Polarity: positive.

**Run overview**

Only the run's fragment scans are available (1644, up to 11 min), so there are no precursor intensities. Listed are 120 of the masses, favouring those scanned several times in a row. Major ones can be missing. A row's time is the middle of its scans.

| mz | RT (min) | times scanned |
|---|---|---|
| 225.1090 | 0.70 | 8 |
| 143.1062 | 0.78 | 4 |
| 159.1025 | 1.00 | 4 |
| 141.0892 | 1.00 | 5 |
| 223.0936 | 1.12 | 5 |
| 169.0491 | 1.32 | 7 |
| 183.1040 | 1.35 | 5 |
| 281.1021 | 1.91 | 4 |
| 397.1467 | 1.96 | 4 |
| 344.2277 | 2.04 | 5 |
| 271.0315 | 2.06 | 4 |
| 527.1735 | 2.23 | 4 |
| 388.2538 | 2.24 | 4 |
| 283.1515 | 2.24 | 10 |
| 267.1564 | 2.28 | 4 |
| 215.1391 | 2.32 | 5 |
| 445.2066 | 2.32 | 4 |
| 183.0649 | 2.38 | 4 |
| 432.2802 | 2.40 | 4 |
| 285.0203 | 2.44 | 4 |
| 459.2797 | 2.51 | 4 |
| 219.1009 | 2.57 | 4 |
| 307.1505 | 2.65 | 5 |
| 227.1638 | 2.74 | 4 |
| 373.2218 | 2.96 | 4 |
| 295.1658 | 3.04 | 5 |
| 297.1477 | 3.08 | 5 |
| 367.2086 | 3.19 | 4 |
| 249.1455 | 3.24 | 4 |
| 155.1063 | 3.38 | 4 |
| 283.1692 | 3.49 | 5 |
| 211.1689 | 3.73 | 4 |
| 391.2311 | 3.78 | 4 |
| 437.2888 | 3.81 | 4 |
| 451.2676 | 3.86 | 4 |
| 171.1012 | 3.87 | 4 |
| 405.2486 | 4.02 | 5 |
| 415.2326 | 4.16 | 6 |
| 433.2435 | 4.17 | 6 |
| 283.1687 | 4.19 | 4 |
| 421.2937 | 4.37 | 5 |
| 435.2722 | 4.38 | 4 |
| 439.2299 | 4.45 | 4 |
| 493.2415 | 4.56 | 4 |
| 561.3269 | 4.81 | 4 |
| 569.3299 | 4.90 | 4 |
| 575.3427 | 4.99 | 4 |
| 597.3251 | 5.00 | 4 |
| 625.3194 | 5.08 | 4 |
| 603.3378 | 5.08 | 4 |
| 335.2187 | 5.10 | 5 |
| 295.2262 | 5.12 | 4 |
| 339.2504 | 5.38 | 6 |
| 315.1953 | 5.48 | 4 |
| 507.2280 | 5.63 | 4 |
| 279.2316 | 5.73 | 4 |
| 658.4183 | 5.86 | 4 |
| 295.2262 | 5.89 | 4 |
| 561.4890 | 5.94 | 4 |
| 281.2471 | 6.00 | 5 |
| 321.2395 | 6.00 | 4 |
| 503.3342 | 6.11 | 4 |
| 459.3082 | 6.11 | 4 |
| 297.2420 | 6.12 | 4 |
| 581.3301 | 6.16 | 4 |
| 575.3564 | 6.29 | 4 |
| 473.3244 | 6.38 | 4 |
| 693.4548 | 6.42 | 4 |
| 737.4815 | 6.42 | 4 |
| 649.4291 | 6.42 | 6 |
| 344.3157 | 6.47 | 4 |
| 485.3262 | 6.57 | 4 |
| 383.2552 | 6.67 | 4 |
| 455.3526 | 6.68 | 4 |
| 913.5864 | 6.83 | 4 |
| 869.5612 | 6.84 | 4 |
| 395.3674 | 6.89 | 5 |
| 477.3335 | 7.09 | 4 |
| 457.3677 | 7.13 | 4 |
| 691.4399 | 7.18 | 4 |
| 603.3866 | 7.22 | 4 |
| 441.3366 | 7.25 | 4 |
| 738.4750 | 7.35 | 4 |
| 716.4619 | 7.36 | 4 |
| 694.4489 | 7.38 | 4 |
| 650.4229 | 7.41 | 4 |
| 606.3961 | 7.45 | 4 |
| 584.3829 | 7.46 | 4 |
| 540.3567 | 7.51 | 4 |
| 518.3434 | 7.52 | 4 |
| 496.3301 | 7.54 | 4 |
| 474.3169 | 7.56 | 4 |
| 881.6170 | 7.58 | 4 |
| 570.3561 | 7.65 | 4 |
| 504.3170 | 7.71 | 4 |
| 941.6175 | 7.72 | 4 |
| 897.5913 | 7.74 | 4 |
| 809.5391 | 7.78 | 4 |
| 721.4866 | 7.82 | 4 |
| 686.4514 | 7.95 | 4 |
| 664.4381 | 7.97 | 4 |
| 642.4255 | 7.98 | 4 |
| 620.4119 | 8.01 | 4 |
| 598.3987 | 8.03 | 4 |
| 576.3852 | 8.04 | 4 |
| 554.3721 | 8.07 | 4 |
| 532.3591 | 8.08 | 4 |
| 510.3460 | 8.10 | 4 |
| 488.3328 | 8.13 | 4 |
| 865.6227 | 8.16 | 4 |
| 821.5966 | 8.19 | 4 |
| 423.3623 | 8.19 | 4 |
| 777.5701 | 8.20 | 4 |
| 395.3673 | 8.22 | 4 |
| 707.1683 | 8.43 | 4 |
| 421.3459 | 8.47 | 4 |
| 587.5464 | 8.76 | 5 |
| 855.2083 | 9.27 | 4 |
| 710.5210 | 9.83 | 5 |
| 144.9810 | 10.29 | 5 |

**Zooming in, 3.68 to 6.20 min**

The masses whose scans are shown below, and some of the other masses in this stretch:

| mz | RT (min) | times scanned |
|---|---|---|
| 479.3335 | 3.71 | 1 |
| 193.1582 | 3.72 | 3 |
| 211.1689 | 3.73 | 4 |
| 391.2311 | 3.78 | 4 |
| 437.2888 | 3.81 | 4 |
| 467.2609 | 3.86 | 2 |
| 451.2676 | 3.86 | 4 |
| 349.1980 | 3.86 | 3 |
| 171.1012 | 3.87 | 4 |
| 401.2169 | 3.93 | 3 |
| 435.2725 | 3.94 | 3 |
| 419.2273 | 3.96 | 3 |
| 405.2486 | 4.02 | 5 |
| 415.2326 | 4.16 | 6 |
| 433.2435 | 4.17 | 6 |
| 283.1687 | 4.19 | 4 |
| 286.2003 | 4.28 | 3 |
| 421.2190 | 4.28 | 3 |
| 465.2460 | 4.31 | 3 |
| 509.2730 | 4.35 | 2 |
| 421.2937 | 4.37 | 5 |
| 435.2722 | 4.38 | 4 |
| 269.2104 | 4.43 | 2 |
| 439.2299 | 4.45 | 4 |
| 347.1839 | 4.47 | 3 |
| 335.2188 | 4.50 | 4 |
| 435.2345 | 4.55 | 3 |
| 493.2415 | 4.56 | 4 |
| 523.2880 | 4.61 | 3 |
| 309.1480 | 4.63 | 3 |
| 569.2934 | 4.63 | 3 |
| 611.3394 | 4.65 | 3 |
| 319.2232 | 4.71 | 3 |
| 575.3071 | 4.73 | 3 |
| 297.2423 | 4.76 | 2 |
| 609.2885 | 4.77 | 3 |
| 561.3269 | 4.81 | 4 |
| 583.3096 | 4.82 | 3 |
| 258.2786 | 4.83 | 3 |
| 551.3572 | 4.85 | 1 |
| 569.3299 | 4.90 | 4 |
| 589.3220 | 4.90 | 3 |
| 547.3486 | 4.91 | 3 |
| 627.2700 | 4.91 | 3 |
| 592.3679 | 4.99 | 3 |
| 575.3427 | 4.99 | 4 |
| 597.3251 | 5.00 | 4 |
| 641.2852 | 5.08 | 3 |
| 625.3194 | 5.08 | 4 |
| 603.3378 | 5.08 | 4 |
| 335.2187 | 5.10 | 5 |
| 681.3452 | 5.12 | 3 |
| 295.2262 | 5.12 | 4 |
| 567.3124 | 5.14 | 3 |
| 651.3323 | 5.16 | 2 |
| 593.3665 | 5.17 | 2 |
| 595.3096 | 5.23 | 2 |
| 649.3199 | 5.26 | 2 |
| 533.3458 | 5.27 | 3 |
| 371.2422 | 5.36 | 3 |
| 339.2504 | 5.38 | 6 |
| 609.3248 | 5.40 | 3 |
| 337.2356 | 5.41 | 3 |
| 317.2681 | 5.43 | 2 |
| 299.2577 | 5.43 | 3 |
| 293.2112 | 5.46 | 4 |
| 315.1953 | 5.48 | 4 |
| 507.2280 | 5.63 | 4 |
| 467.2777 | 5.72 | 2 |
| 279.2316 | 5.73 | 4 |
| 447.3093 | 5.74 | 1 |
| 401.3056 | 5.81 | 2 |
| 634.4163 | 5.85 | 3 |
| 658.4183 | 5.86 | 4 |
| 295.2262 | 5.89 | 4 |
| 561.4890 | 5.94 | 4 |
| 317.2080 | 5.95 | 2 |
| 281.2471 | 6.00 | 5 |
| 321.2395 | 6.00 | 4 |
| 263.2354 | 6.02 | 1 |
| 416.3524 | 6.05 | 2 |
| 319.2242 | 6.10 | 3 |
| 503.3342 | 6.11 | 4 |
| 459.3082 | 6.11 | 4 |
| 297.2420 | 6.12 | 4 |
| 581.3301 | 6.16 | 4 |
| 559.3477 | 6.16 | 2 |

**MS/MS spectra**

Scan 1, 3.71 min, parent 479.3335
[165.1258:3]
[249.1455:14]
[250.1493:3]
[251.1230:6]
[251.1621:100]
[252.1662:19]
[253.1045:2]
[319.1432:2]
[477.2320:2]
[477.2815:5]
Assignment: Tentative composition C26H48NaO6+.
Peak formulas, by exact mass:
251.1621 C13H24NaO3+
249.1455 C13H22NaO3+

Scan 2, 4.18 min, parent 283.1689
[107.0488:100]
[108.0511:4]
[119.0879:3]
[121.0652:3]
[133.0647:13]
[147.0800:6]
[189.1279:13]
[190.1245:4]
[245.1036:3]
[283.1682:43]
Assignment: The ion is C19H23O2+.
Chance of each structure for C19H24O3 [M+H-H2O]+:
Centrolobol, Oc1ccc(CCCCC(O)CCc2ccc(O)cc2)cc1 (0.10)
something else (0.90)
Peak formulas, by exact mass:
283.1682 C19H23O2+ (precursor)
189.1279 C13H17O+
147.0800 C10H11O+
133.0647 C9H9O+
107.0488 C7H7O+

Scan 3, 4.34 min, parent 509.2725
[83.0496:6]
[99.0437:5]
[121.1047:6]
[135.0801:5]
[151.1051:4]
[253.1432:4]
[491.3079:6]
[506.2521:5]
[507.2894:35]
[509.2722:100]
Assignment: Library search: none. No formula scored well. Small ions: 135.0801 C9H11O+, 99.0437 C5H7O2+, 83.0496 C5H7O+.

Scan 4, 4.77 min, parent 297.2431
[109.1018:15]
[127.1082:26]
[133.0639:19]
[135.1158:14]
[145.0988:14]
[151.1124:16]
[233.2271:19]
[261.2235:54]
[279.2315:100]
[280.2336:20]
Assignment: The ion is C18H33O3+.
Peak formulas, by exact mass:
279.2315 C18H31O2+
151.1124 C10H15O+
135.1158 C10H15+
133.0639 C9H9O+
109.1018 C8H13+

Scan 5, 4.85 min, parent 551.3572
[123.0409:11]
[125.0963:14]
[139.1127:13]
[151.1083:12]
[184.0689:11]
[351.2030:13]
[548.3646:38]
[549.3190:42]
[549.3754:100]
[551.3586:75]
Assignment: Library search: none. No formula scored well. Small ions: 125.0963 C8H13O+.

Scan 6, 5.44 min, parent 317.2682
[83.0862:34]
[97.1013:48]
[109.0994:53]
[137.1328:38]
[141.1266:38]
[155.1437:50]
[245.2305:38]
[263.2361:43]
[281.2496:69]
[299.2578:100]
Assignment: The ion is C18H37O4+. Class: Fatty Acyls.
Peak formulas, by exact mass:
299.2578 C18H35O3+
263.2361 C18H31O+
155.1437 C10H19O+
141.1266 C9H17O+
137.1328 C10H17+
97.1013 C7H13+
83.0862 C6H11+

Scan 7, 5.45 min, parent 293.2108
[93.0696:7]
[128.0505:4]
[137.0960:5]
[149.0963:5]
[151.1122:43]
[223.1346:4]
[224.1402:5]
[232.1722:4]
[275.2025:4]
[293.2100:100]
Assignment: The ion is C18H29O3+.
Chance of each structure for C18H28O3 [M+H]+:
Mueggelone, CCC=CCC1OC1C=CC1CCCCCCCC(=O)O1 (0.14)
CC(=CC=O)COC1(C)C(C)=C(C(C)C)C(=O)CC1(C)C (0.04)
12,13(S)-EOTrE, CCC=CCC1OC1=CC=CCCCCCCCC(=O)O (0.03)
something else (0.79)
Peak formulas, by exact mass:
293.2100 C18H29O3+ (precursor)
224.1402 C13H20O3+•
151.1122 C10H15O+
149.0963 C10H13O+
137.0960 C9H13O+
93.0696 C7H9+

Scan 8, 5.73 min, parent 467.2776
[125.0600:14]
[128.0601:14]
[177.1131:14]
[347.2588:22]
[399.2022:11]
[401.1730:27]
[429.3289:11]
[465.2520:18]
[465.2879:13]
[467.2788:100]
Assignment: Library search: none. No formula scored well. Small ions: 125.0600 C7H9O2+.

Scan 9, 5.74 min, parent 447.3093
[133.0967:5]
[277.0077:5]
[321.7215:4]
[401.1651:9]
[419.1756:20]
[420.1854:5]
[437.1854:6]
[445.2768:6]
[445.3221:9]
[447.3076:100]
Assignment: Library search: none. No formula scored well. Small ions: 133.0967 C5H13N2O2+.

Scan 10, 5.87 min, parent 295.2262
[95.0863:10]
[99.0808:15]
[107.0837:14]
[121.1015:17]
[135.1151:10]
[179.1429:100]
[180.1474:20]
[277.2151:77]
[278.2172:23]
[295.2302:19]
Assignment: A weak lead: FA 18:3;O, C18H30O3, [M+H]+. A better scan would help confirm this.
Peak formulas, by exact mass:
277.2151 C18H29O2+
179.1429 C12H19O+
121.1015 C9H13+
99.0808 C6H11O+
95.0863 C7H11+

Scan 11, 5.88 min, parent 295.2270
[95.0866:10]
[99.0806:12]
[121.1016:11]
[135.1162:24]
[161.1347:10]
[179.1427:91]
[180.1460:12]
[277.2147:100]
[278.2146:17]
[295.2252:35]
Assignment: A weak lead: FA 18:3;O, C18H30O3, [M+H]+. A better scan would help confirm this.
Peak formulas, by exact mass:
295.2252 C18H31O3+ (precursor)
277.2147 C18H29O2+
179.1427 C12H19O+
135.1162 C10H15+
121.1016 C9H13+
99.0806 C6H11O+

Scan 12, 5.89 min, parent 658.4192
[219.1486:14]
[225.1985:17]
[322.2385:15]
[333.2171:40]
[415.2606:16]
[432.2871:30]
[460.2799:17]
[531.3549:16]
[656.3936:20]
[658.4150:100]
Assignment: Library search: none. No formula scored well.

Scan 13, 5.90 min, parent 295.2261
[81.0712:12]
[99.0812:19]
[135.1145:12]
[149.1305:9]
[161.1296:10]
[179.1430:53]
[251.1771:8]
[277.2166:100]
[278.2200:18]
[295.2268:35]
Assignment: The ion is C18H31O3+. A better scan would help confirm this.
Peak formulas, by exact mass:
295.2268 C18H31O3+ (precursor)
277.2166 C18H29O2+
179.1430 C12H19O+
99.0812 C6H11O+

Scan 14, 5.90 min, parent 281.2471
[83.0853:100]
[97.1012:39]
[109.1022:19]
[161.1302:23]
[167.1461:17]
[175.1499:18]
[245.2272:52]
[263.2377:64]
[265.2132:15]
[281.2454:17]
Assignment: The ion is C18H33O2+.

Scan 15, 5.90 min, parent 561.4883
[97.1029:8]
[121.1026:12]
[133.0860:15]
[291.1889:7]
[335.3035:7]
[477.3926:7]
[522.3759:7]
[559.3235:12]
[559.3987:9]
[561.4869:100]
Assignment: Tentative composition C36H65O4+.

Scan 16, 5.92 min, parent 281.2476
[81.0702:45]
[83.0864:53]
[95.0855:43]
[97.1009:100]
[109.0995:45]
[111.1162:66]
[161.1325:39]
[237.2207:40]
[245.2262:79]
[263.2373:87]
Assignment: The ion is C18H33O2+. A better scan would help confirm this.
Peak formulas, by exact mass:
263.2373 C18H31O+
245.2262 C18H29+
237.2207 C16H29O+
111.1162 C8H15+
97.1009 C7H13+
95.0855 C7H11+
83.0864 C6H11+
81.0702 C6H9+

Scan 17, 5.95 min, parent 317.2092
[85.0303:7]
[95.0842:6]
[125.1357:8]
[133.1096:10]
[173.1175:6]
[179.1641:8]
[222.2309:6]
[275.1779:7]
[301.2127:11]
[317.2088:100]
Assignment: Appears at about the same time as scan 10, and the two masses fit one molecule, C18H30O3, as [M+H]+ there and [M+Na]+ here. That would make the ion C18H30NaO3+.

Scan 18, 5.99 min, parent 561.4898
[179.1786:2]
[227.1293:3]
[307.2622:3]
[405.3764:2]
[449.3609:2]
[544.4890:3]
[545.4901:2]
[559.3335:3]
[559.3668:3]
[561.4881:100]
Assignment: Tentative composition C36H65O4+. A better scan would help confirm this.

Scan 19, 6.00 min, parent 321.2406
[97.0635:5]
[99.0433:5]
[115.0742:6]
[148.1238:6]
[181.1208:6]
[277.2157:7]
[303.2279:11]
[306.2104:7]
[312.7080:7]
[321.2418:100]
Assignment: Tentative composition C20H33O3+. A better scan would help confirm this.

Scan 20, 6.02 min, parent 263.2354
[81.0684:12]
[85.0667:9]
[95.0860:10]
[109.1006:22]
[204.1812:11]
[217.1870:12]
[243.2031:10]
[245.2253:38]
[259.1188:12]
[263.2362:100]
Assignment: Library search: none. No formula scored well. Mass differences fit H2O to 245.2253. Small ions: 109.1006 C8H13+, 95.0860 C7H11+.

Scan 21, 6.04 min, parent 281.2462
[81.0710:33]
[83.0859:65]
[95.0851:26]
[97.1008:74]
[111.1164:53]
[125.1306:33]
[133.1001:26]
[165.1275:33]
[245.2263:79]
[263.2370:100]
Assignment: C18H33O2+; most likely C18H32O2 as [M+H]+. No structure assigned. Class: Fatty Acyls.
Peak formulas, by exact mass:
263.2370 C18H31O+
245.2263 C18H29+
165.1275 C11H17O+
133.1001 C10H13+
111.1164 C8H15+
97.1008 C7H13+
95.0851 C7H11+
83.0859 C6H11+

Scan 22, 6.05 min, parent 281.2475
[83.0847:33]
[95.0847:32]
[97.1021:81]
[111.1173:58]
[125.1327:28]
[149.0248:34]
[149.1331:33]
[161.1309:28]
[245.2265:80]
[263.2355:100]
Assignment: C18H33O2+; most likely C18H32O2 as [M+H]+. No structure assigned.
Peak formulas, by exact mass:
263.2355 C18H31O+
245.2265 C18H29+
149.1331 C11H17+
125.1327 C9H17+
111.1173 C8H15+
95.0847 C7H11+
83.0847 C6H11+

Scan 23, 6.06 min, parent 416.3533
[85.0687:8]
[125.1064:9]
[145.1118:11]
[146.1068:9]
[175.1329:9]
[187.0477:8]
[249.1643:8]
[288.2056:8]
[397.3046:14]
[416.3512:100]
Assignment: Tentative composition C27H46NO2+. A better scan would help confirm this.

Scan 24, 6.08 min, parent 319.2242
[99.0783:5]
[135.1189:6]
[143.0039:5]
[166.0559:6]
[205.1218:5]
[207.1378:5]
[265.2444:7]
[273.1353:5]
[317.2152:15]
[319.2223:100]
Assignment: The ion is C18H32NaO3+. Another ion of the same compound would help confirm this.

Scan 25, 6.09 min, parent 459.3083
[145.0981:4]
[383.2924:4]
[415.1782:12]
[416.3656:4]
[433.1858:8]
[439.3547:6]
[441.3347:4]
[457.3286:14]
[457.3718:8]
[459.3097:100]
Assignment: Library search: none. No formula scored well.

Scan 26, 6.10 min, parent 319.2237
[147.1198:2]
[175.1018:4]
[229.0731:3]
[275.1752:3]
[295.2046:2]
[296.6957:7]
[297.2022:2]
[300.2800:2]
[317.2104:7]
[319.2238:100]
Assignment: The ion is C18H32NaO3+. Another ion of the same compound would help confirm this.

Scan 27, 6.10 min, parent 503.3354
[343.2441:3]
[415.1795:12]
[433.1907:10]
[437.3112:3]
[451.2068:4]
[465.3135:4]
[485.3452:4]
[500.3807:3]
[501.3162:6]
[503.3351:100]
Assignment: Tentative composition C28H48NaO6+. A better scan would help confirm this.

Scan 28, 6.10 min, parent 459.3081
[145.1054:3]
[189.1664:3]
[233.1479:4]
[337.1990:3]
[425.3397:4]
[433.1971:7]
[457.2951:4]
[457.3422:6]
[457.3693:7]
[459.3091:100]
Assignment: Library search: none. No formula scored well.

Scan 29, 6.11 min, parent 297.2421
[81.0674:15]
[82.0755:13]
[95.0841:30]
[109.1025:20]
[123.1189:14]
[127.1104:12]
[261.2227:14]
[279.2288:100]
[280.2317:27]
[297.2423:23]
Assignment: The ion is C18H33O3+. A better scan would help confirm this.

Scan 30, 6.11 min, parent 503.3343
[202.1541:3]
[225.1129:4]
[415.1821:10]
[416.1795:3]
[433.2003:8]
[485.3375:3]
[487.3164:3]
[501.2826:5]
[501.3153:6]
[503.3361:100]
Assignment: Tentative composition C28H48NaO6+. A better scan would help confirm this.

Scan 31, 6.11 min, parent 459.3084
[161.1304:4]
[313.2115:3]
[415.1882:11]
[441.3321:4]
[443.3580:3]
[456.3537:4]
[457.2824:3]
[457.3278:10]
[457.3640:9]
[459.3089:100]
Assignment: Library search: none. No formula scored well.

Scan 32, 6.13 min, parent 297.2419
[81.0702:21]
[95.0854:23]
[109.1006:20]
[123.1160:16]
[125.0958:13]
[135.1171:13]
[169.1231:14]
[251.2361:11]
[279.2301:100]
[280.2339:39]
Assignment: The ion is C18H33O3+.
Peak formulas, by exact mass:
279.2301 C18H31O2+
251.2361 C17H31O+
135.1171 C10H15+
125.0958 C8H13O+
123.1160 C9H15+
109.1006 C8H13+
95.0854 C7H11+
81.0702 C6H9+

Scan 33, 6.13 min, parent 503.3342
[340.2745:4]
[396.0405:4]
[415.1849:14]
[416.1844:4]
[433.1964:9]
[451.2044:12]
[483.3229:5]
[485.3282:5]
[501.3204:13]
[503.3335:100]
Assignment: Tentative composition C28H48NaO6+.

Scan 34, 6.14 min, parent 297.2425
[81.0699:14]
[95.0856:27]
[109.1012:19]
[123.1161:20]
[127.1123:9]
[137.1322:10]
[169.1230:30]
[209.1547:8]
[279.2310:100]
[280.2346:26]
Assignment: The ion is C18H33O3+.
Peak formulas, by exact mass:
279.2310 C18H31O2+
169.1230 C10H17O2+
137.1322 C10H17+
127.1123 C8H15O+
123.1161 C9H15+
109.1012 C8H13+
95.0856 C7H11+
81.0699 C6H9+

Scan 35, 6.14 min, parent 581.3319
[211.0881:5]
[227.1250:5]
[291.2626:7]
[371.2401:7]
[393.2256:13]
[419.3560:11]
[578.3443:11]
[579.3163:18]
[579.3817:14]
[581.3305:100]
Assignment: Tentative composition C29H50NaO10+. A better scan would help confirm this.

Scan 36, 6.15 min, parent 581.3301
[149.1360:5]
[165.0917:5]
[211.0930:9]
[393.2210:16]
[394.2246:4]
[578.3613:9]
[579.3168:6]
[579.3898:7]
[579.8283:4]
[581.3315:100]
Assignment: The ion is C29H50NaO10+. A better scan would help confirm this.

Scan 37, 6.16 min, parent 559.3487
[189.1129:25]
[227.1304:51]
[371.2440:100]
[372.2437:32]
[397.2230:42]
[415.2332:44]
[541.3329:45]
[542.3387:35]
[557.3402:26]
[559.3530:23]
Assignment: Tentative composition C29H51O10+. A better scan would help confirm this.

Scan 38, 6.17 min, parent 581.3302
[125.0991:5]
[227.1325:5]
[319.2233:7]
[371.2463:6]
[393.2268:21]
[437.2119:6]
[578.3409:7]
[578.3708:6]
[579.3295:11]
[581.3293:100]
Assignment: The ion is C29H50NaO10+. A better scan would help confirm this.

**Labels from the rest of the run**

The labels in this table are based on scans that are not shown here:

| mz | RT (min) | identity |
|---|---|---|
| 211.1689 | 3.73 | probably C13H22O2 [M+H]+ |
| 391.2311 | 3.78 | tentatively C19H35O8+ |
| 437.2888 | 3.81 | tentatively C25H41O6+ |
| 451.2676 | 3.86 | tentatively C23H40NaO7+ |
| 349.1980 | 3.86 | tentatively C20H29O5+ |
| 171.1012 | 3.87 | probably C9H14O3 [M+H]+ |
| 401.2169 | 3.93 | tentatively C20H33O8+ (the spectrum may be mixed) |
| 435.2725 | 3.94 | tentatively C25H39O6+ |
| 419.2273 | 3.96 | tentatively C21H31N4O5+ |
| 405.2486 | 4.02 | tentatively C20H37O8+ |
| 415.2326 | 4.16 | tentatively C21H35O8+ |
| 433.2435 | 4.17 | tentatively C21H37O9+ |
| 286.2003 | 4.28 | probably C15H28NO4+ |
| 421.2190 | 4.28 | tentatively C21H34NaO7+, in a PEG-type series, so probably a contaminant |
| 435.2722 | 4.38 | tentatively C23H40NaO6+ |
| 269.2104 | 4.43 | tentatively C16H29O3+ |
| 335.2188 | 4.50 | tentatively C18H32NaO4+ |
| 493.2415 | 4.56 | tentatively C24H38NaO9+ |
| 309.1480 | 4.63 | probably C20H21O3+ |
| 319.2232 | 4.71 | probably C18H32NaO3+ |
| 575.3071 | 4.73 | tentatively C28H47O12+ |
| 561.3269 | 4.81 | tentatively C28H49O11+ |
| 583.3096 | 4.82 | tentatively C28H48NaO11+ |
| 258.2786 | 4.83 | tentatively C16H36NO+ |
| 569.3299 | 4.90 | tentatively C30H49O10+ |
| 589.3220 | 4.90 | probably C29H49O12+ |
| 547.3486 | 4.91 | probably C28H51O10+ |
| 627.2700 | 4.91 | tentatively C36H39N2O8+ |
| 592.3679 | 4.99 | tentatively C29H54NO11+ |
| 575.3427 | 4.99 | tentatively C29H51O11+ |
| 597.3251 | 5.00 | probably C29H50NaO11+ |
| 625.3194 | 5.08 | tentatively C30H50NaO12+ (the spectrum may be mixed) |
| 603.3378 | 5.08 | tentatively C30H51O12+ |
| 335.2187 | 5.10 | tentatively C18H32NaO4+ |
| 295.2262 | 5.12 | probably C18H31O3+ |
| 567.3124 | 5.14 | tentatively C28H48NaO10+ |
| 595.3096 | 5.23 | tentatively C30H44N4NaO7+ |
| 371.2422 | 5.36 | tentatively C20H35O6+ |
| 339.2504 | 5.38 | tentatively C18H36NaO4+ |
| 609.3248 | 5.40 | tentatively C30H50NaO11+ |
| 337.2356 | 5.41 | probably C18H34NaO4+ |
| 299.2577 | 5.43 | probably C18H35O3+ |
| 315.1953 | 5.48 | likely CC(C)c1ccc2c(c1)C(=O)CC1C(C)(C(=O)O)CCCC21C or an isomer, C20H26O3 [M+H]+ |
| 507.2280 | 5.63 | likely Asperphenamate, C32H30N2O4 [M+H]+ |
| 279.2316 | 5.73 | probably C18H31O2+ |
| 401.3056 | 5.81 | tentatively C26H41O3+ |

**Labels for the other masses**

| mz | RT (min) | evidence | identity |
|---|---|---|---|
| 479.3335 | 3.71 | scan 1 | tentatively C26H48NaO6+ |
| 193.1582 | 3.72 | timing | probably [M+H-H2O]+ of the molecule that gives 211.1689 (C13H22O2) |
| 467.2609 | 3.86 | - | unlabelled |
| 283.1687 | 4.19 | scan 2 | C19H23O2+ |
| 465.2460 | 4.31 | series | probably an ethoxylated polymer, in a series with steps of C2H4O |
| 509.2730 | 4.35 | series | probably an ethoxylated polymer, in a series with steps of C2H4O |
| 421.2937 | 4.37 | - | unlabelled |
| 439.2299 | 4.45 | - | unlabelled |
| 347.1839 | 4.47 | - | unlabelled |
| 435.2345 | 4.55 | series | probably an ethoxylated polymer, in a series with steps of C2H4O |
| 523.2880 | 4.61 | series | probably an ethoxylated polymer, in a series with steps of C2H4O |
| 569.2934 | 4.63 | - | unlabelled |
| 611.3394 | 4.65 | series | probably an ethoxylated polymer, in a series with steps of C2H4O |
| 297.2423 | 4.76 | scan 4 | C18H33O3+ |
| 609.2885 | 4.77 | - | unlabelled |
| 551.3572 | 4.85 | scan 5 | unlabelled |
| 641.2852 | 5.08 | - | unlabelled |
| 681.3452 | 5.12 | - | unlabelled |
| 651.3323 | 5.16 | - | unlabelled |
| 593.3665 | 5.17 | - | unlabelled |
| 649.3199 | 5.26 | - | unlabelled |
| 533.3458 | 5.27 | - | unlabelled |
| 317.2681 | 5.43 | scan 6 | C18H37O4+ |
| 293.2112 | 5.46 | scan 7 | C18H29O3+ |
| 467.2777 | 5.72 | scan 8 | unlabelled |
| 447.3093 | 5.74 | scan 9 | unlabelled |
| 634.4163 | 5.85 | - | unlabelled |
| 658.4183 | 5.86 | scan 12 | unlabelled |
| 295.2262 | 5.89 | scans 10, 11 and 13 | tentatively FA 18:3;O, C18H30O3 [M+H]+ |
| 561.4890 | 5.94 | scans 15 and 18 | tentatively C36H65O4+ |
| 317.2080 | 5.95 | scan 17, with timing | probably [M+Na]+ of the molecule that gives 295.2262 (tentatively FA 18:3;O) |
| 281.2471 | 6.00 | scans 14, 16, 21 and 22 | probably C18H32O2 [M+H]+ |
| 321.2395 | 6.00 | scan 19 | tentatively C20H33O3+ |
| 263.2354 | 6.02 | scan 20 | unlabelled |
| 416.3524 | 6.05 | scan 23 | tentatively C27H46NO2+ |
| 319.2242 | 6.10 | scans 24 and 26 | probably C18H32NaO3+ |
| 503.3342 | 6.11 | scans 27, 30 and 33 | tentatively C28H48NaO6+ |
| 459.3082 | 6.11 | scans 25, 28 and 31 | unlabelled |
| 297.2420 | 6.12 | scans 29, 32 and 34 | probably C18H33O3+ |
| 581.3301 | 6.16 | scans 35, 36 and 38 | tentatively C29H50NaO10+ |
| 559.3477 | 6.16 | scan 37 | tentatively C29H51O10+ |

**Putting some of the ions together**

- At 3.73 min, 2 masses probably come from one molecule, C13H22O2: 211.1689 [M+H]+ and 193.1582 [M+H-H2O]+.
- At 5.89 min, 2 masses probably come from one molecule, tentatively FA 18:3;O (C18H30O3): 295.2262 [M+H]+ and 317.2080 [M+Na]+.